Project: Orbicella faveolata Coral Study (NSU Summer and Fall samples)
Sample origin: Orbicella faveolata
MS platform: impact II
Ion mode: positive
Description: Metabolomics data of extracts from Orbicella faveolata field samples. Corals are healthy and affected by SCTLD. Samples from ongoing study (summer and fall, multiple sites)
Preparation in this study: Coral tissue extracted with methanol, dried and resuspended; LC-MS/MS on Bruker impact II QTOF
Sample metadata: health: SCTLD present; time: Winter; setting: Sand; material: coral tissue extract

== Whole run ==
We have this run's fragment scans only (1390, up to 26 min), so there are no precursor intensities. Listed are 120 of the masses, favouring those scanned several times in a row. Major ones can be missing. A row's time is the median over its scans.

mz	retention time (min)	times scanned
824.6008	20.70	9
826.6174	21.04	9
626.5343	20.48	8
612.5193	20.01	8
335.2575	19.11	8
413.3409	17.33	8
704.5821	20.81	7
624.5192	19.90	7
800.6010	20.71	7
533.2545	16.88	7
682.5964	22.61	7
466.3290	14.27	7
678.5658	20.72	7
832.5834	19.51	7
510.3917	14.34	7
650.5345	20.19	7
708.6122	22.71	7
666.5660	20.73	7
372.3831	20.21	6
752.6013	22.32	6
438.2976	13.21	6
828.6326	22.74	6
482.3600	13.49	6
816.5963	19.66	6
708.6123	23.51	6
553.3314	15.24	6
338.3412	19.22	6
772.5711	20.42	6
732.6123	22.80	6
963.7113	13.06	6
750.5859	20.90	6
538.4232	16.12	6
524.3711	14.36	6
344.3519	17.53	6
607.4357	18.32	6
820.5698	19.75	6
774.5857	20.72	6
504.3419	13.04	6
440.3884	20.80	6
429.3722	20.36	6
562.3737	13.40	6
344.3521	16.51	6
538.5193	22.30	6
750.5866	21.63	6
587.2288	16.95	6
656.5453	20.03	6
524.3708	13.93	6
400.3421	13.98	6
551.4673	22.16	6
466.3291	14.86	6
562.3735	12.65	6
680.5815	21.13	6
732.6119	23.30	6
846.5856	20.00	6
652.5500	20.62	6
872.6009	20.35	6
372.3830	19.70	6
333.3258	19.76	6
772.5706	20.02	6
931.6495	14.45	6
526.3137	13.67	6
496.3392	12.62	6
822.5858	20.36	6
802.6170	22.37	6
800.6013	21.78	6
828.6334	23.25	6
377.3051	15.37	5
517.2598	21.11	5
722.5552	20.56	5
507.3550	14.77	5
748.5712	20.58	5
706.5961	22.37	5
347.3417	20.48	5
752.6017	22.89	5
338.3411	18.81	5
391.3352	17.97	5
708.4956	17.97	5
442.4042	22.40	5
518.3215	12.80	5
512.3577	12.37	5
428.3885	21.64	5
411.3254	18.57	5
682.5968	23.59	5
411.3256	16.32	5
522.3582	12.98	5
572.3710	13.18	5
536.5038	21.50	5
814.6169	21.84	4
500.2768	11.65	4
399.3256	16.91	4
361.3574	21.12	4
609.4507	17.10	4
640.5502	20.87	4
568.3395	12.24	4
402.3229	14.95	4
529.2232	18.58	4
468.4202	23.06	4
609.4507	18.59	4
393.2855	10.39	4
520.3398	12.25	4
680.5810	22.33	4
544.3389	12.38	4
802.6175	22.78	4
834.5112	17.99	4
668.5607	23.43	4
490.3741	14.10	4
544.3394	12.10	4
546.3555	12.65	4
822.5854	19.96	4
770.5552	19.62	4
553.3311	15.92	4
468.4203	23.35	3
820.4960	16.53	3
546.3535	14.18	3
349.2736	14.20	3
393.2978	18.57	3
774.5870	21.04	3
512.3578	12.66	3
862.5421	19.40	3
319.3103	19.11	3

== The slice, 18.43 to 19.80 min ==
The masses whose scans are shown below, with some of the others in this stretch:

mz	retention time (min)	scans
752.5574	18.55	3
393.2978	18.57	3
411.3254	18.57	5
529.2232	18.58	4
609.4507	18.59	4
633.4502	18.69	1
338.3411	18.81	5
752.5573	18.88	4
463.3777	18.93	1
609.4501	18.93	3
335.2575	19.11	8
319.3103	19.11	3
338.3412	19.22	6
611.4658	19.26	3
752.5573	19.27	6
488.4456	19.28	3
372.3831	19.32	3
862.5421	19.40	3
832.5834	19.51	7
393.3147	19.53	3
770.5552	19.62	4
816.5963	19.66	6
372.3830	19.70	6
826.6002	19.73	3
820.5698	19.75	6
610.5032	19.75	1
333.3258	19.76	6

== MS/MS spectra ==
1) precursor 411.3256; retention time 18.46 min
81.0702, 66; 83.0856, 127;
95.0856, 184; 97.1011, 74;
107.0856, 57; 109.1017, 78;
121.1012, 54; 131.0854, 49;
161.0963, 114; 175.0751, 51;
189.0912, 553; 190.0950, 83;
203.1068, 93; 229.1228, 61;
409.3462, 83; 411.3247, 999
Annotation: Ion formula C28H43O2+; adduct and structure open. (p = 0.99).
Peak formulas, by exact mass:
- 81.0702: C6H9+
- 83.0856: C6H11+
- 95.0856: C7H11+
- 97.1011: C7H13+
- 107.0856: C8H11+
- 109.1017: C8H13+
- 121.1012: C9H13+
- 131.0854: C10H11+
- 161.0963: C11H13O+
- 175.0751: C11H11O2+
- 189.0912: C12H13O2+
- 203.1068: C13H15O2+
- 229.1228: C15H17O2+
- 411.3247: C28H43O2+ precursor

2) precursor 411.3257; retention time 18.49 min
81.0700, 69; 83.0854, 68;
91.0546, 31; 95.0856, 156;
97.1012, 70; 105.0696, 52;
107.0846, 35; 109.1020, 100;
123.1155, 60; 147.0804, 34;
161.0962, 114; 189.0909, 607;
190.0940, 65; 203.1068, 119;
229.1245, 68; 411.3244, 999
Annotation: Ion formula C28H43O2+; adduct and structure open. (p = 0.99).
Possible structures for C28H42O2 [M+H]+ (probability):
- CC(C)C(C)CCC(C)C1CCC2C3=C(CCC21C)C1(C)CCC(=O)CC1=CC3=O (in silico) 10%
- CC(C)C(C)CCC(C)C1CCC2C3=CC(=O)C4=CC(=O)CCC4(C)C3CCC21C (in silico) 6%
- other 84%
Peak formulas, by exact mass:
- 81.0700: C6H9+
- 83.0854: C6H11+
- 91.0546: C7H7+
- 95.0856: C7H11+
- 97.1012: C7H13+
- 105.0696: C8H9+
- 109.1020: C8H13+
- 147.0804: C10H11O+
- 161.0962: C11H13O+
- 189.0909: C12H13O2+
- 203.1068: C13H15O2+
- 411.3244: C28H43O2+ precursor

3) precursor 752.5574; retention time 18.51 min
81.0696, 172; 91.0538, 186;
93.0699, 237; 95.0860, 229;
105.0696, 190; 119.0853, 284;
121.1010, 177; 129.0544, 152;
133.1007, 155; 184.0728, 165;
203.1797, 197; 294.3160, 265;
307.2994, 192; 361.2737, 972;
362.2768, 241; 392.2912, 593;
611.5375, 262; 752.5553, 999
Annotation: Formula only (level 4): ion C43H79NO7P+; adduct uncertain.
Peak formulas, by exact mass:
- 81.0696: C6H9+
- 91.0538: C7H7+
- 93.0699: C7H9+
- 95.0860: C7H11+
- 105.0696: C8H9+
- 119.0853: C9H11+
- 121.1010: C9H13+
- 129.0544: C6H9O3+
- 133.1007: C10H13+
- 184.0728: C5H15NO4P+
- 203.1797: C15H23+
- 294.3160: C20H40N+
- 307.2994: C21H39O+
- 361.2737: C23H37O3+
- 392.2912: C24H40O4+•
- 752.5553: C43H79NO7P+ precursor

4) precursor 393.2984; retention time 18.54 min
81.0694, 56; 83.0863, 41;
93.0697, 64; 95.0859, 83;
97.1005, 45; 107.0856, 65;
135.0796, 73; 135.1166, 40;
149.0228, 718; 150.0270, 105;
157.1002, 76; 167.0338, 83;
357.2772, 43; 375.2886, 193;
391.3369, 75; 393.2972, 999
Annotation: Likely formula C22H42O4 ([M+Na]+, ion C22H42NaO4+).

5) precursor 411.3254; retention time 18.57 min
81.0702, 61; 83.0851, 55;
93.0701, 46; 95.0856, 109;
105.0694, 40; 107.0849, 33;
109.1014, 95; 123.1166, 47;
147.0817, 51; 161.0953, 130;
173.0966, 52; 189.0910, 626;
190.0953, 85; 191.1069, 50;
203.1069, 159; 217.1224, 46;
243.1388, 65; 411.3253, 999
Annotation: Ion formula C28H43O2+; adduct and structure open. (p = 0.99).
Possible structures for C28H42O2 [M+H]+ (probability):
- CC(C)C(C)CCC(C)C1CCC2C3=C(CCC21C)C1(C)CCC(=O)CC1=CC3=O (in silico) 10%
- CC(C)C(C)CCC(C)C1CCC2C3=CC(=O)C4=CC(=O)CCC4(C)C3CCC21C (in silico) 6%
- other 84%
Peak formulas, by exact mass:
- 81.0702: C6H9+
- 83.0851: C6H11+
- 93.0701: C7H9+
- 95.0856: C7H11+
- 105.0694: C8H9+
- 107.0849: C8H11+
- 109.1014: C8H13+
- 123.1166: C9H15+
- 161.0953: C11H13O+
- 173.0966: C12H13O+
- 189.0910: C12H13O2+
- 191.1069: C12H15O2+
- 203.1069: C13H15O2+
- 217.1224: C14H17O2+
- 243.1388: C16H19O2+
- 411.3253: C28H43O2+ precursor

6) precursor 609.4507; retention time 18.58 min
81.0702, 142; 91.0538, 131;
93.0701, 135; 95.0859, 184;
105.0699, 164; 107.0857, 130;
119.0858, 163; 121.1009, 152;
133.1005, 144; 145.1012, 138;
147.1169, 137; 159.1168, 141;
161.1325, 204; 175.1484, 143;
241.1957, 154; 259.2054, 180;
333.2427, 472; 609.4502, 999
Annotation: Ion formula probably C39H61O5+.
Peak formulas, by exact mass:
- 81.0702: C6H9+
- 91.0538: C7H7+
- 93.0701: C7H9+
- 95.0859: C7H11+
- 105.0699: C8H9+
- 107.0857: C8H11+
- 119.0858: C9H11+
- 121.1009: C9H13+
- 133.1005: C10H13+
- 145.1012: C11H13+
- 147.1169: C11H15+
- 159.1168: C12H15+
- 161.1325: C12H17+
- 175.1484: C13H19+
- 241.1957: C18H25+
- 259.2054: C18H27O+
- 333.2427: C21H33O3+
- 609.4502: C39H61O5+ precursor

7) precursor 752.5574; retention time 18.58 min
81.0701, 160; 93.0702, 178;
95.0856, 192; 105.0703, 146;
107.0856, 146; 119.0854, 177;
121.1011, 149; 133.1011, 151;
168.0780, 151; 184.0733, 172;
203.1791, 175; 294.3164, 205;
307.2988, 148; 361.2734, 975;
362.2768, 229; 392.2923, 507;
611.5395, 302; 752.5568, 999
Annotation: Ion formula C43H79NO7P+; adduct and structure open. (p = 1.00).
Peak formulas, by exact mass:
- 81.0701: C6H9+
- 93.0702: C7H9+
- 95.0856: C7H11+
- 105.0703: C8H9+
- 107.0856: C8H11+
- 119.0854: C9H11+
- 121.1011: C9H13+
- 133.1011: C10H13+
- 168.0780: C5H15NO3P+
- 184.0733: C5H15NO4P+
- 203.1791: C15H23+
- 294.3164: C20H40N+
- 361.2734: C23H37O3+
- 392.2923: C20H43NO4P+
- 611.5395: C41H71O3+
- 752.5568: C43H79NO7P+ precursor

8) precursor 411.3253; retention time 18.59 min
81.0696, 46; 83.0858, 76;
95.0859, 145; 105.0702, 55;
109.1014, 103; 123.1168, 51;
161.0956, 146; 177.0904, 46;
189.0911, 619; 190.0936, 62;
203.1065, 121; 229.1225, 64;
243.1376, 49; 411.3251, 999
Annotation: Ion formula C28H43O2+; adduct and structure open. (p = 0.99).
Possible structures for C28H42O2 [M+H]+ (probability):
- CC(C)C(C)CCC(C)C1CCC2C3=C(CCC21C)C1(C)CCC(=O)CC1=CC3=O (in silico) 10%
- CC(C)C(C)CCC(C)C1CCC2C3=CC(=O)C4=CC(=O)CCC4(C)C3CCC21C (in silico) 6%
- other 84%
Peak formulas, by exact mass:
- 81.0696: C6H9+
- 83.0858: C6H11+
- 95.0859: C7H11+
- 105.0702: C8H9+
- 109.1014: C8H13+
- 123.1168: C9H15+
- 161.0956: C11H13O+
- 177.0904: C11H13O2+
- 189.0911: C12H13O2+
- 203.1065: C13H15O2+
- 229.1225: C15H17O2+
- 243.1376: C16H19O2+
- 411.3251: C28H43O2+ precursor

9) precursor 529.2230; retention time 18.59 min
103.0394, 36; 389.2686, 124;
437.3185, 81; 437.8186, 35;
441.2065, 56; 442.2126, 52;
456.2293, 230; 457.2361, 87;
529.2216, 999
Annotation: Ion formula probably C33H29N4O3+. This scan alone may not settle the call.

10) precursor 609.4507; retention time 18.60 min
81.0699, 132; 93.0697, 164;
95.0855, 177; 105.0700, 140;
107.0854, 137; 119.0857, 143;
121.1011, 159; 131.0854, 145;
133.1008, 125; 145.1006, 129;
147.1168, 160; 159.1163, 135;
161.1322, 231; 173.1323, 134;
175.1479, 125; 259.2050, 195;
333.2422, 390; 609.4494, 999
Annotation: Ion formula probably C39H61O5+.
Peak formulas, by exact mass:
- 81.0699: C6H9+
- 93.0697: C7H9+
- 95.0855: C7H11+
- 105.0700: C8H9+
- 107.0854: C8H11+
- 119.0857: C9H11+
- 121.1011: C9H13+
- 131.0854: C10H11+
- 133.1008: C10H13+
- 145.1006: C11H13+
- 147.1168: C11H15+
- 159.1163: C12H15+
- 161.1322: C12H17+
- 173.1323: C13H17+
- 175.1479: C13H19+
- 333.2422: C21H33O3+
- 609.4494: C39H61O5+ precursor

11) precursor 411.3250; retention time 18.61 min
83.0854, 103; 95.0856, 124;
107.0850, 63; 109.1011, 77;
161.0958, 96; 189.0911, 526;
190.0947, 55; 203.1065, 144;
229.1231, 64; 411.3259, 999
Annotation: Ion formula C28H43O2+; adduct and structure open. (p = 0.99).
Possible structures for C28H42O2 [M+H]+ (probability):
- CC(C)C(C)CCC(C)C1CCC2C3=C(CCC21C)C1(C)CCC(=O)CC1=CC3=O (in silico) 10%
- CC(C)C(C)CCC(C)C1CCC2C3=CC(=O)C4=CC(=O)CCC4(C)C3CCC21C (in silico) 6%
- other 84%
Peak formulas, by exact mass:
- 83.0854: C6H11+
- 95.0856: C7H11+
- 107.0850: C8H11+
- 109.1011: C8H13+
- 161.0958: C11H13O+
- 189.0911: C12H13O2+
- 203.1065: C13H15O2+
- 229.1231: C15H17O2+
- 411.3259: C28H43O2+ precursor

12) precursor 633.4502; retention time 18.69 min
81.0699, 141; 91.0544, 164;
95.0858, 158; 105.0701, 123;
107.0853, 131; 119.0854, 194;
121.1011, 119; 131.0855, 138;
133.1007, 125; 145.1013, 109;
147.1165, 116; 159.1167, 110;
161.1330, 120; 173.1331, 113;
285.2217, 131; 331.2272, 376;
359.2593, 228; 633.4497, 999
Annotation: Ion formula probably C41H61O5+.
Peak formulas, by exact mass:
- 81.0699: C6H9+
- 91.0544: C7H7+
- 95.0858: C7H11+
- 105.0701: C8H9+
- 107.0853: C8H11+
- 119.0854: C9H11+
- 121.1011: C9H13+
- 131.0855: C10H11+
- 133.1007: C10H13+
- 145.1013: C11H13+
- 147.1165: C11H15+
- 159.1167: C12H15+
- 161.1330: C12H17+
- 173.1331: C13H17+
- 285.2217: C20H29O+
- 331.2272: C21H31O3+
- 359.2593: C23H35O3+
- 633.4497: C41H61O5+ precursor

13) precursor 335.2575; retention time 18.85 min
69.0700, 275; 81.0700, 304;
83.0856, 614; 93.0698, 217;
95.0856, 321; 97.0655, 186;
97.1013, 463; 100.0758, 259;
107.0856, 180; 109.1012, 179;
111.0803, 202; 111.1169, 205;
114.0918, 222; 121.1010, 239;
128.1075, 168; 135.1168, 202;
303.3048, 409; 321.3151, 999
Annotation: By mass alone: 135.1168 C10H15+, 128.1075 C7H14NO+, 121.1010 C9H13+, 114.0918 C6H12NO+, 111.1169 C8H15+, 111.0803 C7H11O+, 109.1012 C8H13+, 107.0856 C8H11+, 100.0758 C5H10NO+, 97.1013 C7H13+, 97.0655 C6H9O+, 95.0856 C7H11+, 93.0698 C7H9+, 83.0856 C6H11+, 81.0700 C6H9+, 69.0700 C5H9+. No confident formula. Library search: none.

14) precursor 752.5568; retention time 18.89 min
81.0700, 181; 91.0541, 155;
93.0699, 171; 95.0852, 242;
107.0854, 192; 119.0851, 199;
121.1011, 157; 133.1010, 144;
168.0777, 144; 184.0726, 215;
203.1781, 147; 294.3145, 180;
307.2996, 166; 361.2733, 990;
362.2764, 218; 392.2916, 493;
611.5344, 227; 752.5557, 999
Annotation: Ion formula C43H79NO7P+; adduct and structure open. (p = 1.00).
Peak formulas, by exact mass:
- 81.0700: C6H9+
- 91.0541: C7H7+
- 93.0699: C7H9+
- 95.0852: C7H11+
- 107.0854: C8H11+
- 119.0851: C9H11+
- 121.1011: C9H13+
- 133.1010: C10H13+
- 168.0777: C9H12O3+•
- 184.0726: C5H15NO4P+
- 307.2996: C21H39O+
- 361.2733: C23H37O3+
- 392.2916: C20H43NO4P+
- 752.5557: C43H79NO7P+ precursor

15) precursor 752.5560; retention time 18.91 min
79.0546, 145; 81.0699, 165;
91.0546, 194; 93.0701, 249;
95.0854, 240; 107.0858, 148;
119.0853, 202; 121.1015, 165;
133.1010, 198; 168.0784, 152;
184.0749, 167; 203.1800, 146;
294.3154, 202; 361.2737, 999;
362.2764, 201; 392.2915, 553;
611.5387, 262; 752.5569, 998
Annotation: Ion formula C43H79NO7P+; adduct and structure open. (p = 1.00). Class: Glycerophospholipids.
Peak formulas, by exact mass:
- 79.0546: C6H7+
- 81.0699: C6H9+
- 91.0546: C7H7+
- 93.0701: C7H9+
- 95.0854: C7H11+
- 107.0858: C8H11+
- 119.0853: C9H11+
- 121.1015: C9H13+
- 133.1010: C10H13+
- 168.0784: C5H15NO3P+
- 203.1800: C15H23+
- 294.3154: C20H40N+
- 361.2737: C23H37O3+
- 392.2915: C24H40O4+•
- 611.5387: C41H71O3+
- 752.5569: C43H79NO7P+ precursor

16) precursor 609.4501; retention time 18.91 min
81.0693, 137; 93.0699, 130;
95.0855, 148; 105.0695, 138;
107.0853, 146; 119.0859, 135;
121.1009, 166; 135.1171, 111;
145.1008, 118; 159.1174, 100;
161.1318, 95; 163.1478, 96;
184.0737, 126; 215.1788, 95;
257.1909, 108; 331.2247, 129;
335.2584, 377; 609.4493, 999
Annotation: Level 4: C39H60O5 | [M+H]+.
Peak formulas, by exact mass:
- 81.0693: C6H9+
- 93.0699: C7H9+
- 95.0855: C7H11+
- 105.0695: C8H9+
- 107.0853: C8H11+
- 119.0859: C9H11+
- 121.1009: C9H13+
- 135.1171: C10H15+
- 145.1008: C11H13+
- 159.1174: C12H15+
- 161.1318: C12H17+
- 163.1478: C12H19+
- 215.1788: C16H23+
- 257.1909: C18H25O+
- 335.2584: C21H35O3+
- 609.4493: C39H61O5+ precursor

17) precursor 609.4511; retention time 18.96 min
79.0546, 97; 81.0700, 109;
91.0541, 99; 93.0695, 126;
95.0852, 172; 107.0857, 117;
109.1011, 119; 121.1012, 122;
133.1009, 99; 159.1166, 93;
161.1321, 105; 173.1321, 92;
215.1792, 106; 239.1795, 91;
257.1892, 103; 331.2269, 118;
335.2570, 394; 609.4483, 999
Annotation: By mass alone: 173.1321 C13H17+, 159.1166 C12H15+, 133.1009 C10H13+, 121.1012 C9H13+, 109.1011 C8H13+, 107.0857 C8H11+, 95.0852 C7H11+, 93.0695 C7H9+, 91.0541 C7H7+, 81.0700 C6H9+, 79.0546 C6H7+. Commonly read as 91.0541 (benzyl or tropylium), though other structures fit. No confident formula. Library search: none.

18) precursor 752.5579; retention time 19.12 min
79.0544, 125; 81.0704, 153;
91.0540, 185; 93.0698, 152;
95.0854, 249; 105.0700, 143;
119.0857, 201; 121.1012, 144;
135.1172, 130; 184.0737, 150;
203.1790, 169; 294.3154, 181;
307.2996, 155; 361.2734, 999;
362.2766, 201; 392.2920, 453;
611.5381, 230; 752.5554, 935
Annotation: The ion is best explained as C43H79NO7P+.
Peak formulas, by exact mass:
- 79.0544: C6H7+
- 81.0704: C6H9+
- 91.0540: C7H7+
- 93.0698: C7H9+
- 95.0854: C7H11+
- 105.0700: C8H9+
- 119.0857: C9H11+
- 121.1012: C9H13+
- 135.1172: C10H15+
- 184.0737: C5H15NO4P+
- 203.1790: C15H23+
- 294.3154: C20H40N+
- 307.2996: C21H39O+
- 361.2734: C23H37O3+
- 392.2920: C20H43NO4P+
- 752.5554: C43H79NO7P+ precursor

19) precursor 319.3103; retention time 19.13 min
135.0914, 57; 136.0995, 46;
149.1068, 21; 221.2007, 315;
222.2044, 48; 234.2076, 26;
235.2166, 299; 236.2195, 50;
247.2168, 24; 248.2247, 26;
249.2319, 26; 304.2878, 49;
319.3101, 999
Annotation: Ion formula probably C21H39N2+. (p = 0.71).
Peak formulas, by exact mass:
- 135.0914: C8H11N2+
- 136.0995: C8H12N2+•
- 149.1068: C9H13N2+
- 221.2007: C14H25N2+ (loss of C7H14)
- 235.2166: C15H27N2+ (loss of C6H12)
- 247.2168: C16H27N2+ (loss of C5H12)
- 304.2878: C20H36N2+•
- 319.3101: C21H39N2+ precursor

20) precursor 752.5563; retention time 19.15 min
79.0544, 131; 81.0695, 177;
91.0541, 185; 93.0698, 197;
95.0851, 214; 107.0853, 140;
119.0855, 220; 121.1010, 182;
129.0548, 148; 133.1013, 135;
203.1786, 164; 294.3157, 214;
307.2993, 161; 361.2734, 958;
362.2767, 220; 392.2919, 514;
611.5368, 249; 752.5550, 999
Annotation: The ion is best explained as C43H79NO7P+.
Peak formulas, by exact mass:
- 79.0544: C6H7+
- 81.0695: C6H9+
- 91.0541: C7H7+
- 93.0698: C7H9+
- 95.0851: C7H11+
- 107.0853: C8H11+
- 119.0855: C9H11+
- 121.1010: C9H13+
- 129.0548: C6H9O3+
- 133.1013: C10H13+
- 294.3157: C20H40N+
- 307.2993: C21H39O+
- 361.2734: C23H37O3+
- 392.2919: C20H43NO4P+
- 752.5550: C43H79NO7P+ precursor

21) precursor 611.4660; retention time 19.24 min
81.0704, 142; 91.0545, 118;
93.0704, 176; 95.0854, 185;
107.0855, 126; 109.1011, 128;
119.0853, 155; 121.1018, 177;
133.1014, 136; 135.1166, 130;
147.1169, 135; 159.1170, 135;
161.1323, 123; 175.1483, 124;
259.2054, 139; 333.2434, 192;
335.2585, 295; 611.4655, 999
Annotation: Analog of DG 36:6; mass difference -2.0157, -H2. That gives C39H62O5 ([M+H]+). Treat the relationship as a lead only.
Peak formulas, by exact mass:
- 81.0704: C6H9+
- 91.0545: C7H7+
- 93.0704: C7H9+
- 95.0854: C7H11+
- 107.0855: C8H11+
- 109.1011: C8H13+
- 119.0853: C9H11+
- 121.1018: C9H13+
- 133.1014: C10H13+
- 135.1166: C10H15+
- 147.1169: C11H15+
- 159.1170: C12H15+
- 161.1323: C12H17+
- 175.1483: C13H19+
- 259.2054: C18H27O+
- 333.2434: C21H33O3+
- 335.2585: C21H35O3+
- 611.4655: C39H63O5+ precursor

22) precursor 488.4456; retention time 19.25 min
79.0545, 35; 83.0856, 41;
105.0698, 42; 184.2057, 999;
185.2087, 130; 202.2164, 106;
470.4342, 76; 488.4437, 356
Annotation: Ion formula probably C32H58NO2+. (p = 0.83).
Peak formulas, by exact mass:
- 83.0856: C6H11+
- 105.0698: C8H9+
- 184.2057: C12H26N+
- 202.2164: C12H28NO+
- 488.4437: C32H58NO2+ precursor

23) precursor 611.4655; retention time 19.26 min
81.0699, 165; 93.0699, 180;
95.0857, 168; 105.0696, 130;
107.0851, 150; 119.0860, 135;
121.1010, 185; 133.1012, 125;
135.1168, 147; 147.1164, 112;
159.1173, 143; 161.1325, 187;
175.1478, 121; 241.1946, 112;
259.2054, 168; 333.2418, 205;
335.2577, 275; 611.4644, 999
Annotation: Ion formula probably C39H63O5+.
Peak formulas, by exact mass:
- 81.0699: C6H9+
- 93.0699: C7H9+
- 95.0857: C7H11+
- 105.0696: C8H9+
- 107.0851: C8H11+
- 119.0860: C9H11+
- 121.1010: C9H13+
- 133.1012: C10H13+
- 135.1168: C10H15+
- 147.1164: C11H15+
- 159.1173: C12H15+
- 161.1325: C12H17+
- 175.1478: C13H19+
- 241.1946: C18H25+
- 259.2054: C18H27O+
- 333.2418: C21H33O3+
- 335.2577: C21H35O3+
- 611.4644: C39H63O5+ precursor

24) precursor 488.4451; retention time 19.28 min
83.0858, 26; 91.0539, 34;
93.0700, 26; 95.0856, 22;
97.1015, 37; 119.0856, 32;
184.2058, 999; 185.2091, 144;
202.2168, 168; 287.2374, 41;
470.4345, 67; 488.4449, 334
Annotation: Ion formula probably C32H58NO2+. (p = 0.83).
Peak formulas, by exact mass:
- 184.2058: C12H26N+
- 202.2168: C12H28NO+
- 287.2374: C20H31O+
- 488.4449: C32H58NO2+ precursor

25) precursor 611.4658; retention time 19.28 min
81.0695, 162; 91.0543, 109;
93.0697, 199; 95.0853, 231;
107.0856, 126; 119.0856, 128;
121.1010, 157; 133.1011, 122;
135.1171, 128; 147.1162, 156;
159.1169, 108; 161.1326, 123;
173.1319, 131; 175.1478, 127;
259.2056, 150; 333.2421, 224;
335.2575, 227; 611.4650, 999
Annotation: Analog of DG 36:6; mass difference -2.0157, -H2. Ion C39H63O5+, neutral C39H62O5. Treat the relationship as a lead only.
Peak formulas, by exact mass:
- 81.0695: C6H9+
- 91.0543: C7H7+
- 93.0697: C7H9+
- 95.0853: C7H11+
- 107.0856: C8H11+
- 119.0856: C9H11+
- 121.1010: C9H13+
- 133.1011: C10H13+
- 135.1171: C10H15+
- 147.1162: C11H15+
- 159.1169: C12H15+
- 161.1326: C12H17+
- 173.1319: C13H17+
- 175.1478: C13H19+
- 259.2056: C18H27O+
- 333.2421: C21H33O3+
- 335.2575: C21H35O3+
- 611.4650: C39H63O5+ precursor

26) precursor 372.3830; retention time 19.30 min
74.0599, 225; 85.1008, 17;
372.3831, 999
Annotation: Likely formula C23H49NO2 ([M+H]+, ion C23H50NO2+). (p = 0.99).
Peak formulas, by exact mass:
- 74.0599: C3H8NO+
- 85.1008: C6H13+
- 372.3831: C23H50NO2+ precursor

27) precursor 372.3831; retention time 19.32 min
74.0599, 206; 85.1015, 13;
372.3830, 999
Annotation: Likely formula C23H49NO2 ([M+H]+, ion C23H50NO2+). (p = 0.99).
Peak formulas, by exact mass:
- 74.0599: C3H8NO+
- 85.1015: C6H13+
- 372.3830: C23H50NO2+ precursor

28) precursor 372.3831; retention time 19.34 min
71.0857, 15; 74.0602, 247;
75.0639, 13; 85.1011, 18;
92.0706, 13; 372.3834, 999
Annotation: Likely formula C23H49NO2 ([M+H]+, ion C23H50NO2+). (p = 0.99).
Peak formulas, by exact mass:
- 71.0857: C5H11+
- 74.0602: C3H8NO+
- 85.1011: C6H13+
- 92.0706: C3H10NO2+
- 372.3834: C23H50NO2+ precursor

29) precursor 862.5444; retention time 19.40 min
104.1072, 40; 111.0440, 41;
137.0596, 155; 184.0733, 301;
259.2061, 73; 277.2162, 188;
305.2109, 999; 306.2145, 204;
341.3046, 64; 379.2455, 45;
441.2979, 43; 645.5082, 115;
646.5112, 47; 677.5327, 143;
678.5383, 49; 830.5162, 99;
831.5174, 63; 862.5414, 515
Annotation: Ion formula probably C44H81NO13P+. (p = 0.52).
Possible structures for C44H80NO13P [M+H]+ (probability):
- CCCCCCCCCCCCCCCCCC(=O)OCC(COP(=O)(O)OCC(N)C(=O)O)OC(=O)CCCCCCC1C(O)CC(=O)C1C=CC(O)CCCCC 7%
- CCCCCCCCCCCCCCCCCC(=O)OC(COC(=O)CCCCCCC1C(=O)CC(O)C1C=CC(O)CCCCC)COP(=O)(O)OCC(N)C(=O)O 5%
- other 88%
Peak formulas, by exact mass:
- 104.1072: C5H14NO+
- 111.0440: C6H7O2+
- 137.0596: C8H9O2+
- 184.0733: C5H15NO4P+
- 259.2061: C18H27O+
- 277.2162: C18H29O2+
- 305.2109: C19H29O3+
- 341.3046: C21H41O3+
- 441.2979: C21H46O7P+
- 645.5082: C40H69O6+
- 830.5162: C43H77NO12P+ (loss of CH4O)
- 862.5414: C44H81NO13P+ precursor

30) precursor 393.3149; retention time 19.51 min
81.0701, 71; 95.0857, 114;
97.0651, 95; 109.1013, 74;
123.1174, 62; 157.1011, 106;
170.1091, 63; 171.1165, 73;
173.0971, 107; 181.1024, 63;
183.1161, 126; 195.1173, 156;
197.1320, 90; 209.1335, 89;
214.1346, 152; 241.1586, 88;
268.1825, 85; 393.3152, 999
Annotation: Ion formula probably C28H41O+. (p = 0.88).
Possible structures for C28H40O [M+H]+ (probability):
- Ergosta-4,6,8(14),22-tetraen-3-one, CC(C)C(C)C=CC(C)C1CCC2=C3C=CC4=CC(=O)CCC4(C)C3CCC21C 27%
- other 73%
Peak formulas, by exact mass:
- 81.0701: C6H9+
- 95.0857: C7H11+
- 97.0651: C6H9O+
- 109.1013: C8H13+
- 123.1174: C9H15+
- 157.1011: C12H13+
- 170.1091: C13H14+•
- 171.1165: C13H15+
- 173.0971: C12H13O+
- 181.1024: C14H13+
- 195.1173: C15H15+
- 197.1320: C15H17+
- 209.1335: C16H17+
- 214.1346: C15H18O+•
- 241.1586: C17H21O+
- 268.1825: C19H24O+•
- 393.3152: C28H41O+ precursor

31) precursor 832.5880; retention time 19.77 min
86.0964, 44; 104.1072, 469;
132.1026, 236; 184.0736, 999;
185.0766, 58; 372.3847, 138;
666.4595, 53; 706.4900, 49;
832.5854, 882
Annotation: Level 3: PC 40:7 | C48H82NO8P | [M+H]+.
Peak formulas, by exact mass:
- 86.0964: C5H12N+
- 104.1072: C5H14NO+
- 132.1026: C6H14NO2+
- 184.0736: C5H15NO4P+
- 372.3847: C23H50NO2+
- 832.5854: C48H83NO8P+ precursor

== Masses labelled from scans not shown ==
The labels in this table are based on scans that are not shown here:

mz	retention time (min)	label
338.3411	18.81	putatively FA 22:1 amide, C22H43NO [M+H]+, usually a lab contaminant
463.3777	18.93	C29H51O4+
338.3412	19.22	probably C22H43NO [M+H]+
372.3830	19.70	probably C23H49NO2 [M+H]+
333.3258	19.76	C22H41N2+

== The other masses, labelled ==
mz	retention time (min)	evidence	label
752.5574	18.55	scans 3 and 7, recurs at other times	C43H79NO7P+ (perhaps background, or a peak's tail)
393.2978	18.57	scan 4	probably C22H42O4 [M+Na]+
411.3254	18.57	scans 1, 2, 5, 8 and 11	C28H43O2+
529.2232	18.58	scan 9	tentatively C33H29N4O3+
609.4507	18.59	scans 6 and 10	tentatively C39H61O5+
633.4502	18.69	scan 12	tentatively C41H61O5+
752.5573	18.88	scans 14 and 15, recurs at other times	C43H79NO7P+ (perhaps background, or a peak's tail)
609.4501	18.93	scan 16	probably C39H60O5 [M+H]+
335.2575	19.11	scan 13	unknown
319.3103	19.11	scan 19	tentatively C21H39N2+
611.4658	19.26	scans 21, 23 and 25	probably C39H62O5 [M+H]+
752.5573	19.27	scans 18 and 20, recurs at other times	C43H79NO7P+ (perhaps background, or a peak's tail)
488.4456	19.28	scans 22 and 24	tentatively C32H58NO2+
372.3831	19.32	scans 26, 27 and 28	probably C23H49NO2 [M+H]+
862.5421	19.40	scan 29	tentatively C44H81NO13P+
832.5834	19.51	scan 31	PC 40:7, C48H82NO8P [M+H]+
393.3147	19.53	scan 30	tentatively C28H41O+
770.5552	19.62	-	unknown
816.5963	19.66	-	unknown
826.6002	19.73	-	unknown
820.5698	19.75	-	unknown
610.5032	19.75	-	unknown